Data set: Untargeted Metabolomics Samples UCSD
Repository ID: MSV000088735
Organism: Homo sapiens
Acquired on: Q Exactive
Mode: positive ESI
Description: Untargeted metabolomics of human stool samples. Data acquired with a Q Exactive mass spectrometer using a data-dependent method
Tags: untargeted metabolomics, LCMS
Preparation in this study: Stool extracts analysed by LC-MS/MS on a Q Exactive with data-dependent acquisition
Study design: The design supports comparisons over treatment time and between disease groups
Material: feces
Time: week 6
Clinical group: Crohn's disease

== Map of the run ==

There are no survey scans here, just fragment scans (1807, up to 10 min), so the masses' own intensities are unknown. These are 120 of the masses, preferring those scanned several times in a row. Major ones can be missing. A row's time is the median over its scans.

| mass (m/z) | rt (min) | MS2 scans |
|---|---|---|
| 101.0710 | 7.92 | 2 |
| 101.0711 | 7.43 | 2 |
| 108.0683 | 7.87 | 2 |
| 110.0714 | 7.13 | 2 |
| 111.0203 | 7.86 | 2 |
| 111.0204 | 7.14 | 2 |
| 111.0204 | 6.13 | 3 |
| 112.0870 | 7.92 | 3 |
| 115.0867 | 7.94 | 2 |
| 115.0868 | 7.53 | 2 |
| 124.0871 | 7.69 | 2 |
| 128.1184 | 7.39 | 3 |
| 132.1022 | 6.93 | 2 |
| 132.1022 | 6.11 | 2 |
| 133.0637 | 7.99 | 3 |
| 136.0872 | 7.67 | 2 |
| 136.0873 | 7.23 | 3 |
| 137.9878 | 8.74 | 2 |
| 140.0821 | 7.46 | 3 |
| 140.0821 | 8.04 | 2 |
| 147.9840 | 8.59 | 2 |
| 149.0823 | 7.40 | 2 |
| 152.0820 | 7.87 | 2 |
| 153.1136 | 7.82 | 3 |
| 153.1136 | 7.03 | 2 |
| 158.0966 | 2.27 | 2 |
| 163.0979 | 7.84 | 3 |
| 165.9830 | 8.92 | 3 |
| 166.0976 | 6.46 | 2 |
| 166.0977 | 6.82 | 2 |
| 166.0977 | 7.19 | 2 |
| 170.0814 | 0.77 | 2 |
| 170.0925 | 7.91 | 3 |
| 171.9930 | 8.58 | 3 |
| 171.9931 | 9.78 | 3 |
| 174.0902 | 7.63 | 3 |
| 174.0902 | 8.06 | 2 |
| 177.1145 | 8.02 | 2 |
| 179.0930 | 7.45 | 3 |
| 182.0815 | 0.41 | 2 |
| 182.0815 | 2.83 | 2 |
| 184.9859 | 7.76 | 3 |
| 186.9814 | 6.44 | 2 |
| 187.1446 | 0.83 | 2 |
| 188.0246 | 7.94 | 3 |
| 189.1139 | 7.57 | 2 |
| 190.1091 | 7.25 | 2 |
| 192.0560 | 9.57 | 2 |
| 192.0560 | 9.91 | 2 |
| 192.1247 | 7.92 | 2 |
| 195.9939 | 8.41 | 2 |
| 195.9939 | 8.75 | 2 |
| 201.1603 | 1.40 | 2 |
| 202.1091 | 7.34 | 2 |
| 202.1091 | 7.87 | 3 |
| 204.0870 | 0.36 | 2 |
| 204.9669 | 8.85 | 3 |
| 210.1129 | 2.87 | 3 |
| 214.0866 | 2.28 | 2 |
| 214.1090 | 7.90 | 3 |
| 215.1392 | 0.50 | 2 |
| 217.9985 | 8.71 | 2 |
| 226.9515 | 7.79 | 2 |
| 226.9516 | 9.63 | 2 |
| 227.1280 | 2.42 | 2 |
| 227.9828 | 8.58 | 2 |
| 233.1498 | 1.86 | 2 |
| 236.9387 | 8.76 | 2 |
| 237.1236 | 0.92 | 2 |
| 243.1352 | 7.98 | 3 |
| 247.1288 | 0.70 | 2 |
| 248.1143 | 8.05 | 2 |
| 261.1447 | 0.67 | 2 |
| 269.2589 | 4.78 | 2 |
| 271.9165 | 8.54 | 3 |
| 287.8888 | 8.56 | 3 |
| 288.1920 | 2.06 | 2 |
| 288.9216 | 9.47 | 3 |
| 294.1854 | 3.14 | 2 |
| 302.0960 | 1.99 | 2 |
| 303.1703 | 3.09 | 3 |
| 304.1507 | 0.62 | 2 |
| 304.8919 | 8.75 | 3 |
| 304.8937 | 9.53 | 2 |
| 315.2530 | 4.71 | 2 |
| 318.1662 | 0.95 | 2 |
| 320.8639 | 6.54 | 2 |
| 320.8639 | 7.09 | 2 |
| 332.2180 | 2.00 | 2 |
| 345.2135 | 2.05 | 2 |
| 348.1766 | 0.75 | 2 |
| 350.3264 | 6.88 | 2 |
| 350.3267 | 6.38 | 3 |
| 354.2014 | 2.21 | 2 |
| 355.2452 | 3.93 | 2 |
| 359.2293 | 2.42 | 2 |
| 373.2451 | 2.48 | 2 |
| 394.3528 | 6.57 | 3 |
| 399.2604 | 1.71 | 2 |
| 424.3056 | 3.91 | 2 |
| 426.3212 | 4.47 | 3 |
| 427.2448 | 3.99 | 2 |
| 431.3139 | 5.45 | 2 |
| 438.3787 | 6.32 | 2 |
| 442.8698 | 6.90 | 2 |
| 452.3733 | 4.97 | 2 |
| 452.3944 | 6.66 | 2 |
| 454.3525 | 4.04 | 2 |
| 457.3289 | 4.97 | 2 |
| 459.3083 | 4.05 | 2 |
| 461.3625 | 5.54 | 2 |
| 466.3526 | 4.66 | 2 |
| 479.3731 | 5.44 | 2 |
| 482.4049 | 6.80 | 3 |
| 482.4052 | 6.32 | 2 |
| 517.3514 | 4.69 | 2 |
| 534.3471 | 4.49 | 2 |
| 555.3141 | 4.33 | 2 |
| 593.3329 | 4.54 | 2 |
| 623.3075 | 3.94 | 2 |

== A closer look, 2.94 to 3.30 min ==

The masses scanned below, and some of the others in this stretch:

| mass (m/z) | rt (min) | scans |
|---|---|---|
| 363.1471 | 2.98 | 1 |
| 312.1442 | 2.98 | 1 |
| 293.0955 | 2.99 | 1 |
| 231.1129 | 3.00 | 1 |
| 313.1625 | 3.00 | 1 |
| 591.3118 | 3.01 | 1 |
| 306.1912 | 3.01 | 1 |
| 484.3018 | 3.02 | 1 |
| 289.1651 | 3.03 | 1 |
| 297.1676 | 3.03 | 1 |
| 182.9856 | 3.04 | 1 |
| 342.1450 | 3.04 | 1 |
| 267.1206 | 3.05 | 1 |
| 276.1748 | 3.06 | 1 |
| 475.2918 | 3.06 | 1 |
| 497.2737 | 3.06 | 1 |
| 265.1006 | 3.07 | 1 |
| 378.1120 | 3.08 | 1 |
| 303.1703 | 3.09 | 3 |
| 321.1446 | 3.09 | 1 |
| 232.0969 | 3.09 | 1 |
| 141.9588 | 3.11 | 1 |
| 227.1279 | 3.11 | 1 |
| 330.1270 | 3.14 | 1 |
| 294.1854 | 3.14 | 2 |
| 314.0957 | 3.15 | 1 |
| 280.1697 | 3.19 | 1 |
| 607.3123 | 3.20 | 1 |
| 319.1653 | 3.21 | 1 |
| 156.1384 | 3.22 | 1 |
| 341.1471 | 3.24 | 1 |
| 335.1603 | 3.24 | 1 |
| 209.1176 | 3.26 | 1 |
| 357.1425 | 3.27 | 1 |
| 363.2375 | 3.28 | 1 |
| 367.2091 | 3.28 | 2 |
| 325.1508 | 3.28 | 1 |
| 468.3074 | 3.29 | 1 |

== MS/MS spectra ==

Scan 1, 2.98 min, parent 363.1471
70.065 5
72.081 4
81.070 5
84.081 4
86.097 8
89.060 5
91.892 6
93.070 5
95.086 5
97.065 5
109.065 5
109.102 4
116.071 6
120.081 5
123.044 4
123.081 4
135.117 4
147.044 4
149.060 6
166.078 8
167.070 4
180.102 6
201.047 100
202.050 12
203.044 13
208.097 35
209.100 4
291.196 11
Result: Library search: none. Formula candidates: C19H24ClN2O3+ 0.28. By mass alone: 120.081 C8H10N+, 116.071 C5H10NO2+, 86.097 C5H12N+, 70.065 C4H8N+.

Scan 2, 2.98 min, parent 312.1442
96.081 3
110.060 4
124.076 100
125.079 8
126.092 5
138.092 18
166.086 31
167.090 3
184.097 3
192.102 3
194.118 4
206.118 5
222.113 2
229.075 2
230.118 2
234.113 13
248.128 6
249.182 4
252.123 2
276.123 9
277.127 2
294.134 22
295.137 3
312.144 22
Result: Ion formula C15H22NO6+; adduct and structure open.
Peak assignments: 110.060 = C6H8NO+; 124.076 = C7H10NO+; 126.092 = C7H12NO+; 138.092 = C8H12NO+; 166.086 = C9H12NO2+; 194.118 = C11H16NO2+; 206.118 = C12H16NO2+; 234.113 = C13H16NO3+ loss of C2H6O3; 248.128 = C14H18NO3+ loss of CH2O2 + H2O; 276.123 = C15H18NO4+ loss of 2 H2O; 294.134 = C15H20NO5+ loss of H2O; 312.144 = C15H22NO6+ precursor

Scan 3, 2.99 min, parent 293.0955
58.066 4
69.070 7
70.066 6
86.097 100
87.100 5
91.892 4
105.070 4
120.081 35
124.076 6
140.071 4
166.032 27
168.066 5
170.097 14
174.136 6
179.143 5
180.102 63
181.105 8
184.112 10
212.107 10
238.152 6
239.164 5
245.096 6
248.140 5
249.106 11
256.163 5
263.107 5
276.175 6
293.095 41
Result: Ion formula probably C14H17N2O3S+.
Peak assignments: 58.066 = C3H8N+; 69.070 = C5H9+; 70.066 = C4H8N+; 86.097 = C5H12N+; 105.070 = C8H9+; 120.081 = C8H10N+; 124.076 = C7H10NO+; 140.071 = C7H10NO2+; 166.032 = C8H8NOS+; 168.066 = C8H10NO3+; 170.097 = C12H12N+; 180.102 = C10H14NO2+; 184.112 = C13H14N+; 212.107 = C14H14NO+ loss of H3NO2S; 249.106 = C13H17N2OS+ loss of CO2; 293.095 = C14H17N2O3S+ precursor

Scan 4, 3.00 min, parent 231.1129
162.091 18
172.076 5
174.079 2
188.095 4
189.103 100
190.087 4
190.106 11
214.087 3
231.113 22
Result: Ion formula C13H15N2O2+; adduct and structure open.
Peak assignments: 162.091 = C10H12NO+ loss of C3H3NO; 172.076 = C11H10NO+ loss of C2H5NO; 189.103 = C11H13N2O+ loss of C2H2O; 231.113 = C13H15N2O2+ precursor

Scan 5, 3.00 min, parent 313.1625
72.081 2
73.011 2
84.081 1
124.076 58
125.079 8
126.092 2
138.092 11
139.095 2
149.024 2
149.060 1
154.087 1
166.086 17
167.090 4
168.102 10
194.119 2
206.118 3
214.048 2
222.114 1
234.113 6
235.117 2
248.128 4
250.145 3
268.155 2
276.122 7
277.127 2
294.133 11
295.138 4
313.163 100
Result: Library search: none. No confident formula. By mass alone: 138.092 C8H12NO+, 124.076 C7H10NO+.

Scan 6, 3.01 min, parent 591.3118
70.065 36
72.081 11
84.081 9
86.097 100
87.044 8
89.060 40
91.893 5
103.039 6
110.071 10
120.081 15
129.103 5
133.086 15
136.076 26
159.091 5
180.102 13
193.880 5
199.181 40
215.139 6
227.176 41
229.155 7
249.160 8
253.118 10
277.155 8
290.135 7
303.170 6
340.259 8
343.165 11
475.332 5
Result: Ion C26H44N6NaO8+, likely [M+Na]+ of C26H44N6O8; structure open. Another ion of the same compound would help confirm this.
Peak assignments: 70.065 = C4H8N+; 72.081 = C4H10N+; 84.081 = C5H10N+; 86.097 = C5H12N+; 87.044 = C4H7O2+; 89.060 = C4H9O2+; 103.039 = C4H7O3+; 110.071 = C5H8N3+; 120.081 = C8H10N+; 129.103 = C6H13N2O+; 133.086 = C6H13O3+; 136.076 = C8H10NO+; 159.091 = C10H11N2+; 180.102 = C10H14NO2+; 199.181 = C11H23N2O+; 215.139 = C10H19N2O3+; 227.176 = C12H23N2O2+; 229.155 = C11H21N2O3+; 249.160 = C14H21N2O2+; 277.155 = C15H21N2O3+; 290.135 = C11H20N3O6+; 303.170 = C17H23N2O3+; 343.165 = C19H23N2O4+

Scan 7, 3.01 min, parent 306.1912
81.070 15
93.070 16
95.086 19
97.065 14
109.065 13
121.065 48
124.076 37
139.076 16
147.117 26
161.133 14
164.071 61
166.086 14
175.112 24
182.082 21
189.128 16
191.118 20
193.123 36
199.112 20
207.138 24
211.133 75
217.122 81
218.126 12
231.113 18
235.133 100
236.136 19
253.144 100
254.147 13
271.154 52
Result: Ion formula C14H28NO6+; adduct and structure open.
Peak assignments: 81.070 = C6H9+; 93.070 = C7H9+; 95.086 = C7H11+; 97.065 = C6H9O+; 109.065 = C7H9O+; 121.065 = C8H9O+; 139.076 = C8H11O2+; 147.117 = C11H15+; 161.133 = C12H17+; 164.071 = C9H10NO2+; 166.086 = C9H12NO2+; 175.112 = C12H15O+; 189.128 = C13H17O+; 193.123 = C12H17O2+; 207.138 = C13H19O2+; 211.133 = C12H19O3+; 217.122 = C14H17O2+; 235.133 = C14H19O3+; 253.144 = C14H21O4+ loss of 2 H2O + NH3; 271.154 = C14H23O5+ loss of H2O + NH3

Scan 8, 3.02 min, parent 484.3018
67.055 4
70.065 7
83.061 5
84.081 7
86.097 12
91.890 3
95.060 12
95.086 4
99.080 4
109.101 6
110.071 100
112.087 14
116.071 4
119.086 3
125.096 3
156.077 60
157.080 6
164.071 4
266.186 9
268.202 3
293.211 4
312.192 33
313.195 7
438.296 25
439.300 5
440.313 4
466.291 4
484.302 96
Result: Ion formula probably C24H42N3O7+.
Peak assignments: 70.065 = C4H8N+; 83.061 = C4H7N2+; 84.081 = C5H10N+; 86.097 = C5H12N+; 95.060 = C5H7N2+; 95.086 = C7H11+; 109.101 = C8H13+; 110.071 = C5H8N3+; 112.087 = C5H10N3+; 116.071 = C5H10NO2+; 156.077 = C6H10N3O2+; 266.186 = C14H24N3O2+; 312.192 = C15H26N3O4+; 438.296 = C23H40N3O5+ loss of CH2O2; 484.302 = C24H42N3O7+ precursor

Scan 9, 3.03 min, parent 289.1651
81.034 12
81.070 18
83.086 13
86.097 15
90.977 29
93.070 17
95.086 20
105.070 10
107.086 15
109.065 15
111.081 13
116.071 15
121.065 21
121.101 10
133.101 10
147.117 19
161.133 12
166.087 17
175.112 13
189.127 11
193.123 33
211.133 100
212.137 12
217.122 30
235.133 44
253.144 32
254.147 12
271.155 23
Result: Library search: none. No confident formula. Precursor loses H2O to 271.155, 2 H2O to 253.144, 3 H2O to 235.133. By mass alone: 166.087 C9H12NO2+, 121.101 C9H13+, 116.071 C5H10NO2+, 111.081 C7H11O+, 109.065 C7H9O+, 107.086 C8H11+, 95.086 C7H11+, 93.070 C7H9+, 86.097 C5H12N+, 83.086 C6H11+, 81.070 C6H9+, 81.034 C5H5O+. Commonly read as 86.097 (leucine or isoleucine immonium), though other structures fit.

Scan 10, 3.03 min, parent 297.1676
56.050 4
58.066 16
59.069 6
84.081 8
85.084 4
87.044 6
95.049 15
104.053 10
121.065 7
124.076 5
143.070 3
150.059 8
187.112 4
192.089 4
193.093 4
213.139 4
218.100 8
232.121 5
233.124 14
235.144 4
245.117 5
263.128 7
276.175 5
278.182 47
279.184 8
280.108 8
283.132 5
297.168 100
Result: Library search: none. No confident formula. By mass alone: 143.070 C7H11O3+, 124.076 C7H10NO+, 95.049 C6H7O+, 87.044 C4H7O2+, 84.081 C5H10N+, 58.066 C3H8N+, 56.050 C3H6N+. Commonly read as 84.081 (lysine or pipecolate immonium), though other structures fit.

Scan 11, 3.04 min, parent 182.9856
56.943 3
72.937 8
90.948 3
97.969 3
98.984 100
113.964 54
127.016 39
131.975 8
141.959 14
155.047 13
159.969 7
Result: Reads as inorganic or metal-containing ion.

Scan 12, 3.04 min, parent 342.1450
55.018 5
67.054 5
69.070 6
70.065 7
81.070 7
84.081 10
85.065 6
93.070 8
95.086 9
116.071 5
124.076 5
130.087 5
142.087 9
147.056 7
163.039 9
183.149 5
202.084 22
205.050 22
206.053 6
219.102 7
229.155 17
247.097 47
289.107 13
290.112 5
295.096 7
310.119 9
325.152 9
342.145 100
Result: Ion formula probably C18H20N3O4+.
Peak assignments: 55.018 = C3H3O+; 67.054 = C5H7+; 69.070 = C5H9+; 70.065 = C4H8N+; 81.070 = C6H9+; 84.081 = C5H10N+; 85.065 = C5H9O+; 93.070 = C7H9+; 95.086 = C7H11+; 116.071 = C5H10NO2+; 124.076 = C7H10NO+; 130.087 = C6H12NO2+; 142.087 = C7H12NO2+; 147.056 = C8H7N2O+; 163.039 = C9H7O3+; 205.050 = C11H9O4+; 219.102 = C13H15O3+; 247.097 = C14H15O4+ loss of C4H5N3; 295.096 = C16H13N3O3+•; 310.119 = C17H16N3O3+ loss of CH4O; 342.145 = C18H20N3O4+ precursor

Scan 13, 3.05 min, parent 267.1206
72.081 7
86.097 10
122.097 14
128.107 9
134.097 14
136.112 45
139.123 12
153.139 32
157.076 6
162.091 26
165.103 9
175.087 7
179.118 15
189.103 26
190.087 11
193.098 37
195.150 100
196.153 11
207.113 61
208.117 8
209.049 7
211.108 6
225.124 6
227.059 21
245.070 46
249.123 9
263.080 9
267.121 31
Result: Ion formula C12H20NaO5+; adduct and structure open. Another ion of the same compound would help confirm this. Much of the strong signal is not assigned to this ion.

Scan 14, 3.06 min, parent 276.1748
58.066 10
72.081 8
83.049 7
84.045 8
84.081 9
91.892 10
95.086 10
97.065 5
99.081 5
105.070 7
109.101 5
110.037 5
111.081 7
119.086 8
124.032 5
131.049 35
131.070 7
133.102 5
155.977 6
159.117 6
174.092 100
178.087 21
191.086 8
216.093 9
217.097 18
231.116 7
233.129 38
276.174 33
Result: Ion formula C20H22N+; adduct and structure open. Another ion of the same compound would help confirm this. Much of the strong signal is not assigned to this ion.

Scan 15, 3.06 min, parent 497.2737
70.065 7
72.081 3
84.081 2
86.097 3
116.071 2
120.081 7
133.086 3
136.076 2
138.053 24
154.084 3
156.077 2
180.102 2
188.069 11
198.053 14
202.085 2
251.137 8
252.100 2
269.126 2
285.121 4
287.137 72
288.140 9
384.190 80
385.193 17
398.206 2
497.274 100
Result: Ion C25H38N4NaO5+, likely [M+Na]+ of C25H38N4O5; structure open. Likely class: Polypeptides.
Ranked candidates for C25H38N4O5 [M+Na]+: CCC(C)C(NC(=O)C1CCCN1C(=O)C(Cc1ccccc1)NC(=O)C(N)C(C)C)C(=O)O (in silico), p=0.07; CC(C)CC(NC(=O)C1CCCN1C(=O)C(Cc1ccccc1)NC(=O)C(N)C(C)C)C(=O)O (in silico), p=0.06; other, p=0.87
Peak assignments: 70.065 = C4H8N+; 86.097 = C5H12N+; 120.081 = C8H10N+; 138.053 = C5H9NNaO2+; 188.069 = C9H11NNaO2+; 198.053 = C10H9NNaO2+; 251.137 = C11H20N2NaO3+; 285.121 = C14H18N2NaO3+; 287.137 = C14H20N2NaO3+; 384.190 = C19H27N3NaO4+; 497.274 = C25H38N4NaO5+ precursor

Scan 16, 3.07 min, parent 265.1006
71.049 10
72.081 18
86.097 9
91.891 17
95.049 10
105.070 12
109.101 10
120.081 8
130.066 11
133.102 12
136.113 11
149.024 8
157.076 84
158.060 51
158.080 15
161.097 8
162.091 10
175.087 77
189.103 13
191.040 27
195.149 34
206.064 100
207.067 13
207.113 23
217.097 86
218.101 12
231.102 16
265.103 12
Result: Ion C13H17N2O2S+, likely [M+H]+ of C13H16N2O2S; structure open.
Ranked candidates for C13H16N2O2S [M+H]+: Thialbarbital, C=CCC1(C2C=CCCC2)C(=O)NC(=S)NC1=O, p=0.46; other, p=0.54
Peak assignments: 71.049 = C4H7O+; 72.081 = C4H10N+; 86.097 = C5H12N+; 95.049 = C6H7O+; 105.070 = C8H9+; 109.101 = C8H13+; 120.081 = C8H10N+; 130.066 = C9H8N+; 133.102 = C10H13+; 136.113 = C9H14N+; 157.076 = C10H9N2+; 158.060 = C10H8NO+; 161.097 = C11H13O+; 162.091 = C10H12NO+; 175.087 = C10H11N2O+ loss of C3H6OS; 189.103 = C11H13N2O+ loss of C2H4OS; 191.040 = C10H9NOS+•; 206.064 = C11H12NOS+ loss of C2H5NO; 207.113 = C11H15N2O2+ loss of C2H2S; 217.097 = C12H13N2O2+ loss of CH4S; 265.103 = C13H17N2O2S+ precursor

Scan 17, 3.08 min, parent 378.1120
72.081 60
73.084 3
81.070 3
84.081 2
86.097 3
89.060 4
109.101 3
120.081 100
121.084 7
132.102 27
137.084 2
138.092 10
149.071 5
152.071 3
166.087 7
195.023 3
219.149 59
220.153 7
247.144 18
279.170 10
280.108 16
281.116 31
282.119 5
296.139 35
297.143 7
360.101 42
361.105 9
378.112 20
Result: Ion formula probably C17H20N3O5S+.
Peak assignments: 72.081 = C4H10N+; 120.081 = C8H10N+; 132.102 = C6H14NO2+; 138.092 = C8H12NO+; 149.071 = C8H9N2O+; 166.087 = C9H12NO2+; 247.144 = C14H19N2O2+; 280.108 = C16H14N3O2+; 281.116 = C16H15N3O2+•; 296.139 = C17H18N3O2+ loss of H2O3S; 360.101 = C17H18N3O4S+ loss of H2O; 378.112 = C17H20N3O5S+ precursor

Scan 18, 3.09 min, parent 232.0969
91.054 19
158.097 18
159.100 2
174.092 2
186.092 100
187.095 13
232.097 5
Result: Ion C13H14NO3+, likely [M+H]+ of C13H13NO3; structure open.
Peak assignments: 91.054 = C7H7+; 158.097 = C11H12N+ loss of C2H2O3; 186.092 = C12H12NO+ loss of CH2O2; 232.097 = C13H14NO3+ precursor

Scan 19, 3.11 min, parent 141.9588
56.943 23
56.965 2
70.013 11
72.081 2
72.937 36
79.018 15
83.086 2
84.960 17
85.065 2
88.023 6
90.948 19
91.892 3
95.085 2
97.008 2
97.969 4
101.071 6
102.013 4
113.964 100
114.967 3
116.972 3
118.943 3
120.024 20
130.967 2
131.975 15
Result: Reads as inorganic or metal-containing ion.

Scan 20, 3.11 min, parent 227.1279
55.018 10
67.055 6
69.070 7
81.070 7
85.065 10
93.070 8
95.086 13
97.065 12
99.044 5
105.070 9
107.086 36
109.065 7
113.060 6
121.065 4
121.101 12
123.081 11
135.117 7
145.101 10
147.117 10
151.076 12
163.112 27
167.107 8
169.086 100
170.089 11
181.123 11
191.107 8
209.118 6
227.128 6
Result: Ion formula C12H19O4+; adduct and structure open.
Peak assignments: 55.018 = C3H3O+; 67.055 = C5H7+; 69.070 = C5H9+; 81.070 = C6H9+; 85.065 = C5H9O+; 93.070 = C7H9+; 95.086 = C7H11+; 97.065 = C6H9O+; 99.044 = C5H7O2+; 105.070 = C8H9+; 107.086 = C8H11+; 109.065 = C7H9O+; 113.060 = C6H9O2+; 121.065 = C8H9O+; 121.101 = C9H13+; 123.081 = C8H11O+; 135.117 = C10H15+ loss of C2H4O4; 145.101 = C11H13+; 147.117 = C11H15+ loss of CH4O4; 151.076 = C9H11O2+ loss of C3H8O2; 163.112 = C11H15O+ loss of CH2O2 + H2O; 167.107 = C10H15O2+ loss of C2H4O2; 169.086 = C9H13O3+ loss of C3H6O; 181.123 = C11H17O2+ loss of CH2O2; 191.107 = C12H15O2+ loss of 2 H2O; 209.118 = C12H17O3+ loss of H2O; 227.128 = C12H19O4+ precursor

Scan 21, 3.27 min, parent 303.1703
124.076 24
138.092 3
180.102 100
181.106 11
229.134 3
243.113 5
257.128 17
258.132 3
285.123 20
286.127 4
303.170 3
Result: Ion formula probably C17H23N2O3+.
Peak assignments: 124.076 = C7H10NO+; 180.102 = C10H14NO2+; 243.113 = C14H15N2O2+ loss of C3H8O; 257.128 = C15H17N2O2+ loss of C2H6O; 303.170 = C17H23N2O3+ precursor

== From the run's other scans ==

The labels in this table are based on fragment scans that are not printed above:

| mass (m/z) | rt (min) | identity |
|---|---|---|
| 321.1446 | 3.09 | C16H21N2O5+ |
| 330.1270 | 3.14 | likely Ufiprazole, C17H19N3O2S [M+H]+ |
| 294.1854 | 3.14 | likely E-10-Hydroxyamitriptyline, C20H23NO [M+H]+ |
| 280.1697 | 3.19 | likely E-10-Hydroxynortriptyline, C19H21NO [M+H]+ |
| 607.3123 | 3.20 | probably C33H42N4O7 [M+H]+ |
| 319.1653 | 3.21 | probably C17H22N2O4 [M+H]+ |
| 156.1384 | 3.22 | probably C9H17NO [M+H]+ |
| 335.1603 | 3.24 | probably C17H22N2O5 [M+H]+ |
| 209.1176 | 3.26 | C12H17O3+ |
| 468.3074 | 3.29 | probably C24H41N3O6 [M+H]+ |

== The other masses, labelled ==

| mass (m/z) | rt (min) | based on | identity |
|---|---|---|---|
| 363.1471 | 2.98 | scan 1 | no label |
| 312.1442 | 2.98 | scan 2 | C15H22NO6+ |
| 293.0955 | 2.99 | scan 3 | tentatively C14H17N2O3S+ |
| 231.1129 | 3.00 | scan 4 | C13H15N2O2+ |
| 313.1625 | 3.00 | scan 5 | no label |
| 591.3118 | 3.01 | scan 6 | probably C26H44N6O8 [M+Na]+ |
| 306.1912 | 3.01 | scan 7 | C14H28NO6+ |
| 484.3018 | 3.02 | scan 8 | tentatively C24H42N3O7+ |
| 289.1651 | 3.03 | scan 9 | no label |
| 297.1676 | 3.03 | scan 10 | no label |
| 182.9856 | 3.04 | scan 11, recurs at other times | probably an inorganic or metal-containing ion (perhaps background, or a peak's tail) |
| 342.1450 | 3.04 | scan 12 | tentatively C18H20N3O4+ |
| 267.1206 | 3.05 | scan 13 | probably C12H20NaO5+ (the spectrum may be mixed) |
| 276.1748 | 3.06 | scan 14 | probably C20H22N+ (the spectrum may be mixed) |
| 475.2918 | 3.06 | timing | probably [M+H]+ of the molecule that gives 497.2737 (C25H38N4O5) |
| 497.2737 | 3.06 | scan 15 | probably C25H38N4O5 [M+Na]+ |
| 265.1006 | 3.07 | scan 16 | probably C13H16N2O2S [M+H]+ |
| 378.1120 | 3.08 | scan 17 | tentatively C17H20N3O5S+ |
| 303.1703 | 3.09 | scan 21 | tentatively C17H23N2O3+ |
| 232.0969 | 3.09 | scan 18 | probably C13H13NO3 [M+H]+ |
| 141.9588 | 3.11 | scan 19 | probably an inorganic or metal-containing ion |
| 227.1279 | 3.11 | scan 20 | C12H19O4+ |
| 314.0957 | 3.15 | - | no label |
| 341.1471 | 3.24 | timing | probably [M+Na]+ of the molecule that gives 319.1653 (C17H22N2O4) |
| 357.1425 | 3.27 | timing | probably [M+Na]+ of the molecule that gives 335.1603 (C17H22N2O5) |
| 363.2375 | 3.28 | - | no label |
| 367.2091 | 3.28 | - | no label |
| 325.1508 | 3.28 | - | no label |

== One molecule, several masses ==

- At 3.06 min, 2 masses probably come from one molecule, C25H38N4O5: 497.2737 [M+Na]+ and 475.2918 [M+H]+.
- At 3.21 min, 2 masses probably come from one molecule, C17H22N2O4: 319.1653 [M+H]+ and 341.1471 [M+Na]+.
- At 3.24 min, 2 masses probably come from one molecule, C17H22N2O5: 335.1603 [M+H]+ and 357.1425 [M+Na]+.